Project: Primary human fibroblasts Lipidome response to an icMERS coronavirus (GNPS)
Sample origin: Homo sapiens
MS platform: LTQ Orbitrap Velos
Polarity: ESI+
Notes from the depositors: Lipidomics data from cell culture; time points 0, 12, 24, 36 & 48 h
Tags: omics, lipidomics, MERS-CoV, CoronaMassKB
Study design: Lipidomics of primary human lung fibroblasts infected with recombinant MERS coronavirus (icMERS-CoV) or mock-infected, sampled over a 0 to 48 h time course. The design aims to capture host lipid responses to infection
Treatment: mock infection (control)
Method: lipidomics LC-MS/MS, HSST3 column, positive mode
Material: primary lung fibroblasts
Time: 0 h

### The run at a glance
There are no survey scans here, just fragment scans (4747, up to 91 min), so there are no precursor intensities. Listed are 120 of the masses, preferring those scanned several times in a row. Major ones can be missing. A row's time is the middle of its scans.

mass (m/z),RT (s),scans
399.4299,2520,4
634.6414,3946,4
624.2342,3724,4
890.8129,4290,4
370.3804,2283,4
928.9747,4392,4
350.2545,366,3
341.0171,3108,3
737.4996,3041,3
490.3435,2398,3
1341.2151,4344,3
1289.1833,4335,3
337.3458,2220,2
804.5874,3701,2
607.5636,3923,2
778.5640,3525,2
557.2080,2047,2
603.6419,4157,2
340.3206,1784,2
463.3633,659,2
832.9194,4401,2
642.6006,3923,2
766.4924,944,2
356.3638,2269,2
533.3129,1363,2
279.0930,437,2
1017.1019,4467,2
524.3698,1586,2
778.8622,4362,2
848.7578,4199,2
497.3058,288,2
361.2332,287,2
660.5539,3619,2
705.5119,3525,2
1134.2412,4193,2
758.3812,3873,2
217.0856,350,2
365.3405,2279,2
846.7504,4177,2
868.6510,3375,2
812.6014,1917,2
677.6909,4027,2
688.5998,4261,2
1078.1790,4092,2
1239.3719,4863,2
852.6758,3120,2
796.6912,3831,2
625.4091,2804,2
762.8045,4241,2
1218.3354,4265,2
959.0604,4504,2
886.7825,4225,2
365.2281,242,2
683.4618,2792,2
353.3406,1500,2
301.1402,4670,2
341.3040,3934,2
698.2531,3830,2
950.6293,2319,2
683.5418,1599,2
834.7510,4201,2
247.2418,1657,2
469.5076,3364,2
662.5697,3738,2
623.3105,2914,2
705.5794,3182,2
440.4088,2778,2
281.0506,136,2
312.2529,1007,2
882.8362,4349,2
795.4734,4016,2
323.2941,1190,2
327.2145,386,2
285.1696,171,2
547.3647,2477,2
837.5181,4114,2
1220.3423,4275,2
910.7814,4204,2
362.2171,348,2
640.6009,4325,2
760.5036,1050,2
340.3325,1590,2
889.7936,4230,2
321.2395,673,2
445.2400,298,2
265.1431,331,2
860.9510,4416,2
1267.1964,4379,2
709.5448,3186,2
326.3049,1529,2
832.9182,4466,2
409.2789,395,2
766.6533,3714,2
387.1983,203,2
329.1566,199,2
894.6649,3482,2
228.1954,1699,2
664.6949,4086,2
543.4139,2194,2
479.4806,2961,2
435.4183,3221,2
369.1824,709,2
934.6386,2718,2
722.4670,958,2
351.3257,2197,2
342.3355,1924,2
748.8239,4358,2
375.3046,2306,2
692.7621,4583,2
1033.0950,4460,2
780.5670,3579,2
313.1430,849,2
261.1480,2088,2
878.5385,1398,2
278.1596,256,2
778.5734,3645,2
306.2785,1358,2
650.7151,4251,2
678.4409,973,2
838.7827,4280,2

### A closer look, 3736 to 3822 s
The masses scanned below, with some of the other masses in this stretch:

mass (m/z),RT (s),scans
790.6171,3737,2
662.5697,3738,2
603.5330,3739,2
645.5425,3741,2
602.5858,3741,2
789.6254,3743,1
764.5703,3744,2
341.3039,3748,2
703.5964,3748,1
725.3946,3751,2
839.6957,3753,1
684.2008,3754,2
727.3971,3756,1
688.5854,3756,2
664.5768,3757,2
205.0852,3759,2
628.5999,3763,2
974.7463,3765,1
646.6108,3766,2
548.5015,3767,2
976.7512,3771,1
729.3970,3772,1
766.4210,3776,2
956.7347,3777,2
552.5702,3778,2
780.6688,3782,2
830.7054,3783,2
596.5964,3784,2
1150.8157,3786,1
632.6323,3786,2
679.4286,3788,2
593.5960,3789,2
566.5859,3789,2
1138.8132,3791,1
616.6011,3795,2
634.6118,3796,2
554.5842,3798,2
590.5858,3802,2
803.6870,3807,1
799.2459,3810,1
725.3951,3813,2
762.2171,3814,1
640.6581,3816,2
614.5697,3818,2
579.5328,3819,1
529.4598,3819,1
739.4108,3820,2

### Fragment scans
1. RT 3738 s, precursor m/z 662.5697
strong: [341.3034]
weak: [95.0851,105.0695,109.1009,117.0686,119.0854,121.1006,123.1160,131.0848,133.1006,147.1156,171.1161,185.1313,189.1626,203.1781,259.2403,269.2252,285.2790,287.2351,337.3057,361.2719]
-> [M+NH4]+ of DG 18:0_20:4, C41H72O5; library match, given at the level the spectrum supports. Class: diacylglycerol.
Peak formulas, by exact mass: m/z 95.0851 C7H11+; m/z 105.0695 C8H9+; m/z 109.1009 C8H13+; m/z 117.0686 C9H9+; m/z 119.0854 C9H11+; m/z 121.1006 C9H13+; m/z 123.1160 C9H15+; m/z 131.0848 C10H11+; m/z 133.1006 C10H13+; m/z 147.1156 C11H15+; m/z 171.1161 C13H15+; m/z 185.1313 C14H17+; m/z 189.1626 C14H21+; m/z 203.1781 C15H23+; m/z 259.2403 C19H31+; m/z 269.2252 C20H29+; m/z 285.2790 C18H37O2+; m/z 287.2351 C20H31O+; m/z 341.3034 C21H41O3+; m/z 361.2719 C23H37O3+

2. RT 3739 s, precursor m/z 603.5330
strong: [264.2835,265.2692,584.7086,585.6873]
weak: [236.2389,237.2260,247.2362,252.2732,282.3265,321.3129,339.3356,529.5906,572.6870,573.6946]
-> Composition C39H71O4+; not identified further. A better scan would help confirm this. Much of the strong signal is not assigned to this ion.

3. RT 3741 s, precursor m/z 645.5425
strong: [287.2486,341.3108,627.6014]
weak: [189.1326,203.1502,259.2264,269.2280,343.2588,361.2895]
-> Appears at about the same time as scan 1, and the two masses fit one molecule, C41H72O5, as [M+NH4]+ there and [M+H]+ here. So this ion is probably C41H73O5+.

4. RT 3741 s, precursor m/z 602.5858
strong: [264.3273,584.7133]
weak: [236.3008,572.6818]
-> Composition C40H76NO2+; not identified further. A better scan would help confirm this. Much of the strong signal is not assigned to this ion.

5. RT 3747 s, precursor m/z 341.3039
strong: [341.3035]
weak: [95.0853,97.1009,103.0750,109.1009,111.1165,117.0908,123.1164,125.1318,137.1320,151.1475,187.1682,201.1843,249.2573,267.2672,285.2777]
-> Composition C21H41O3+; not identified further. (p = 1.00). Class: Glycerolipids.
Peak formulas, by exact mass: m/z 95.0853 C7H11+; m/z 97.1009 C7H13+; m/z 103.0750 C5H11O2+; m/z 109.1009 C8H13+; m/z 111.1165 C8H15+; m/z 117.0908 C6H13O2+; m/z 123.1164 C9H15+; m/z 125.1318 C9H17+; m/z 137.1320 C10H17+; m/z 151.1475 C11H19+ (loss of C10H22O3); m/z 187.1682 C11H23O2+ (loss of C10H18O); m/z 201.1843 C12H25O2+ (loss of C9H16O); m/z 249.2573 C18H33+ (loss of C3H8O3); m/z 267.2672 C18H35O+ (loss of C3H6O2); m/z 285.2777 C18H37O2+ (loss of C3H4O); m/z 341.3035 C21H41O3+ (precursor)

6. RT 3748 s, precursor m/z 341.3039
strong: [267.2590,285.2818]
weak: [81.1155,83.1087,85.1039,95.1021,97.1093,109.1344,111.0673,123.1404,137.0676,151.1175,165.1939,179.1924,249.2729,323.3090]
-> Composition C21H41O3+; not identified further. A better scan would help confirm this.

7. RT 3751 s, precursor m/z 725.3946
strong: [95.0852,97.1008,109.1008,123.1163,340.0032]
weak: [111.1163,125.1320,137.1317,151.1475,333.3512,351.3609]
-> Low-mass fragments fit 151.1475 C11H19+, 137.1317 C10H17+, 125.1320 C9H17+, 123.1163 C9H15+, 111.1163 C8H15+, 109.1008 C8H13+, 97.1008 C7H13+, 95.0852 C7H11+. No formula scored well. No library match.

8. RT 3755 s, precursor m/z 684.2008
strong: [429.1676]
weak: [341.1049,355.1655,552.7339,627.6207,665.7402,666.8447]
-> Likely siloxane background ion. A better scan would help confirm this. (p = 0.93)

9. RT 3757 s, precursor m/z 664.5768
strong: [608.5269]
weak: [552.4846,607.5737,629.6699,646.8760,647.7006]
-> Ion formula probably C41H76NO5+. The selected precursor is its M+2 isotope peak. (p = 0.58)

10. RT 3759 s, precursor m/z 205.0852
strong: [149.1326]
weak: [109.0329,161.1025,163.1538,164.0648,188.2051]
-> Composition C12H13O3+; not identified further. A better scan would help confirm this. Much of the strong signal is not assigned to this ion.

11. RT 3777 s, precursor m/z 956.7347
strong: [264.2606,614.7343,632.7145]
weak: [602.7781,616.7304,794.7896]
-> Composition C54H102NO12+; not identified further. A better scan would help confirm this.

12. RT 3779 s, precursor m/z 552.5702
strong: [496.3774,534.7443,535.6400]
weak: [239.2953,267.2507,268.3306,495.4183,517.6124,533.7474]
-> Ion formula probably C36H74NO2+. A better scan would help confirm this.

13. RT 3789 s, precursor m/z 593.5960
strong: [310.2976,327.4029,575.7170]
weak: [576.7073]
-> Composition C38H77N2O2+; not identified further. A better scan would help confirm this. Much of the strong signal is not assigned to this ion.

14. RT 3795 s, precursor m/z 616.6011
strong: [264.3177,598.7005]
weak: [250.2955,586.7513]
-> Composition C41H78NO2+; not identified further. A better scan would help confirm this. Much of the strong signal is not assigned to this ion.

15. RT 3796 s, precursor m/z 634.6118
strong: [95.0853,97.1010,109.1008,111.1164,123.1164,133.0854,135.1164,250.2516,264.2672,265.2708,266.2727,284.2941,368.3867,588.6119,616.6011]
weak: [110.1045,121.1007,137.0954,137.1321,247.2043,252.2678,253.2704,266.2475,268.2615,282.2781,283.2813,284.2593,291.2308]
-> Cer 18:1;O2/23:1, C41H79NO3, [M+H]+; ceramide by its class-specific fragments.
Peak formulas, by exact mass: m/z 95.0853 C7H11+; m/z 97.1010 C7H13+; m/z 109.1008 C8H13+; m/z 111.1164 C8H15+; m/z 121.1007 C9H13+; m/z 123.1164 C9H15+; m/z 135.1164 C10H15+; m/z 137.0954 C9H13O+; m/z 137.1321 C10H17+; m/z 247.2043 C17H27O+; m/z 250.2516 C17H32N+; m/z 252.2678 C17H34N+; m/z 264.2672 C18H34N+; m/z 266.2475 C17H32NO+; m/z 268.2615 C17H34NO+; m/z 282.2781 C18H36NO+; m/z 284.2593 C17H34NO2+; m/z 284.2941 C18H38NO+; m/z 291.2308 C19H31O2+; m/z 368.3867 C24H50NO+; m/z 616.6011 C41H78NO2+ (loss of H2O)

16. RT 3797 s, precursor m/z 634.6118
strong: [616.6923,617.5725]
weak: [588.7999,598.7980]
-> Composition C41H80NO3+; not identified further. A better scan would help confirm this.

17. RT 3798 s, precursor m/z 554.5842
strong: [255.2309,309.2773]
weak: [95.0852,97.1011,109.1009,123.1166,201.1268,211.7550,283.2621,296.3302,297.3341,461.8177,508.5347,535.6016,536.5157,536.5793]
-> Low-mass fragments fit 123.1166 C9H15+, 109.1009 C8H13+, 97.1011 C7H13+, 95.0852 C7H11+. No formula scored well. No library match.

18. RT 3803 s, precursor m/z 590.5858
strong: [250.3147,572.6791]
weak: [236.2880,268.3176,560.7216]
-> Composition C39H76NO2+; not identified further. A better scan would help confirm this. Much of the strong signal is not assigned to this ion.

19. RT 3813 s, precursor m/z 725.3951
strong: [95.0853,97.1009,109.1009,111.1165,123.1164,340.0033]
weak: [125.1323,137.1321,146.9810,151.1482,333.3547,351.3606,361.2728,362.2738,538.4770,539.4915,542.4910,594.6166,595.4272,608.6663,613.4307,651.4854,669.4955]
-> Low-mass fragments fit 151.1482 C11H19+, 137.1321 C10H17+, 125.1323 C9H17+, 123.1164 C9H15+, 111.1165 C8H15+, 109.1009 C8H13+, 97.1009 C7H13+, 95.0853 C7H11+. No formula scored well. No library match.

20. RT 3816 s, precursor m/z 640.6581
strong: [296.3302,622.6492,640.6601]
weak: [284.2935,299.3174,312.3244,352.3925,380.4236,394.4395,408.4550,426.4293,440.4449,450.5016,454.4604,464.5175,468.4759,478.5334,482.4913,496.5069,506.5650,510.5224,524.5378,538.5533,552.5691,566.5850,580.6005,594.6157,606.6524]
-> Formula only (level 4): C41H85NO3, [M+H]+.
Peak formulas, by exact mass: m/z 284.2935 C18H38NO+; m/z 296.3302 C20H42N+; m/z 312.3244 C20H42NO+; m/z 352.3925 C24H50N+; m/z 380.4236 C26H54N+; m/z 394.4395 C27H56N+; m/z 408.4550 C28H58N+; m/z 426.4293 C27H56NO2+; m/z 440.4449 C28H58NO2+; m/z 450.5016 C31H64N+ (loss of C10H22O3); m/z 454.4604 C29H60NO2+ (loss of C12H26O); m/z 464.5175 C32H66N+ (loss of C9H20O3); m/z 468.4759 C30H62NO2+ (loss of C11H24O); m/z 478.5334 C33H68N+ (loss of C8H18O3); m/z 482.4913 C31H64NO2+ (loss of C10H22O); m/z 496.5069 C32H66NO2+ (loss of C9H20O); m/z 506.5650 C35H72N+ (loss of C6H14O3); m/z 510.5224 C33H68NO2+ (loss of C8H18O); m/z 524.5378 C34H70NO2+ (loss of C7H16O); m/z 538.5533 C35H72NO2+ (loss of C6H14O); m/z 552.5691 C36H74NO2+ (loss of C5H12O); m/z 566.5850 C37H76NO2+ (loss of C4H10O); m/z 580.6005 C38H78NO2+ (loss of C3H8O); m/z 594.6157 C39H80NO2+ (loss of C2H6O); m/z 622.6492 C41H84NO2+ (loss of H2O); m/z 640.6601 C41H86NO3+ (precursor)

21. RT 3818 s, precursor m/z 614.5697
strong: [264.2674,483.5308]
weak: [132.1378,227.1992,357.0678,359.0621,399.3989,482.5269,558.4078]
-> Ion formula probably C37H76NO5+. A better scan would help confirm this.

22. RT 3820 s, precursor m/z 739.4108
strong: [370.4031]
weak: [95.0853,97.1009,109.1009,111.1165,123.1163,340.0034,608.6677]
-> Low-mass fragments fit 123.1163 C9H15+, 111.1165 C8H15+, 109.1009 C8H13+, 97.1009 C7H13+, 95.0853 C7H11+. No formula scored well. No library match.

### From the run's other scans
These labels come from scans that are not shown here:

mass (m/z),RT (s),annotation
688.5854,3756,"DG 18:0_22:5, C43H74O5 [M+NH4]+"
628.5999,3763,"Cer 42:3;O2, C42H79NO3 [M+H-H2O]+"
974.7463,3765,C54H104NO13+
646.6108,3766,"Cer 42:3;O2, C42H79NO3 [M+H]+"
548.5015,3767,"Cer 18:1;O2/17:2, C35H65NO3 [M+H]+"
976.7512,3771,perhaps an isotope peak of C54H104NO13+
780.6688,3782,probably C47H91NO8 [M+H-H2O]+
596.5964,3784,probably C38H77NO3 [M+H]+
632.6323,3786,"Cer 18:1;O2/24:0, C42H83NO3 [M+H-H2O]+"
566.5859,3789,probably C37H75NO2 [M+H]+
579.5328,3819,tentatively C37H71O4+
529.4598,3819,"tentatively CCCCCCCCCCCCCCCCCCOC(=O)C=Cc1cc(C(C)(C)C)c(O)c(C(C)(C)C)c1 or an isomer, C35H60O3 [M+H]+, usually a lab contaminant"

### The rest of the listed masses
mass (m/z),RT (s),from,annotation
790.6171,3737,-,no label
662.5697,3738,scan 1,"putatively DG 18:0_20:4, C41H72O5 [M+NH4]+"
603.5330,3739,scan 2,probably C39H71O4+ (the spectrum may be mixed)
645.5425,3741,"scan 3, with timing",probably [M+H]+ of the molecule that gives 662.5697 (putatively DG 18:0_20:4)
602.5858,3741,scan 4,probably C40H76NO2+ (the spectrum may be mixed)
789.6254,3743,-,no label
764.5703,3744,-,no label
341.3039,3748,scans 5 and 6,C21H41O3+
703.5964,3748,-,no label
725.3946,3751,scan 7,no label
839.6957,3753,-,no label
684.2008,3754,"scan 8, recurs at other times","probably a siloxane background ion (perhaps background, or a peak's tail)"
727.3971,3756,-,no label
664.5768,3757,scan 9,perhaps an isotope peak of C41H76NO5+
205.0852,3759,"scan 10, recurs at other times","probably C12H13O3+ (the spectrum may be mixed) (perhaps background, or a peak's tail)"
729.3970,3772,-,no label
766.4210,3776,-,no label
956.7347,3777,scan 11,probably C54H102NO12+
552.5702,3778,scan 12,tentatively C36H74NO2+
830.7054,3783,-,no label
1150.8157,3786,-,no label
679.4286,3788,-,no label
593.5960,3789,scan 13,probably C38H77N2O2+ (the spectrum may be mixed)
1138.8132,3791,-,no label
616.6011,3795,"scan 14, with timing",probably [M+H-H2O]+ of the molecule that gives 634.6118 (Cer 18:1;O2/23:1)
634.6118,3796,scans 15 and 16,"Cer 18:1;O2/23:1, C41H79NO3 [M+H]+"
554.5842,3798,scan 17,no label
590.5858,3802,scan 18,probably C39H76NO2+ (the spectrum may be mixed)
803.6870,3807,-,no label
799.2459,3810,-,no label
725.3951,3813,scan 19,no label
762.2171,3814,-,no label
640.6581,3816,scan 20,probably C41H85NO3 [M+H]+
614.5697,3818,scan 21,tentatively C37H76NO5+
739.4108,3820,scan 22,no label

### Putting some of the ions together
- At 3738 s, 2 masses probably come from one molecule, putatively DG 18:0_20:4 (C41H72O5): 662.5697 [M+NH4]+ and 645.5425 [M+H]+.
- At 3796 s, 2 masses probably come from one molecule, Cer 18:1;O2/23:1 (C41H79NO3): 634.6118 [M+H]+ and 616.6011 [M+H-H2O]+.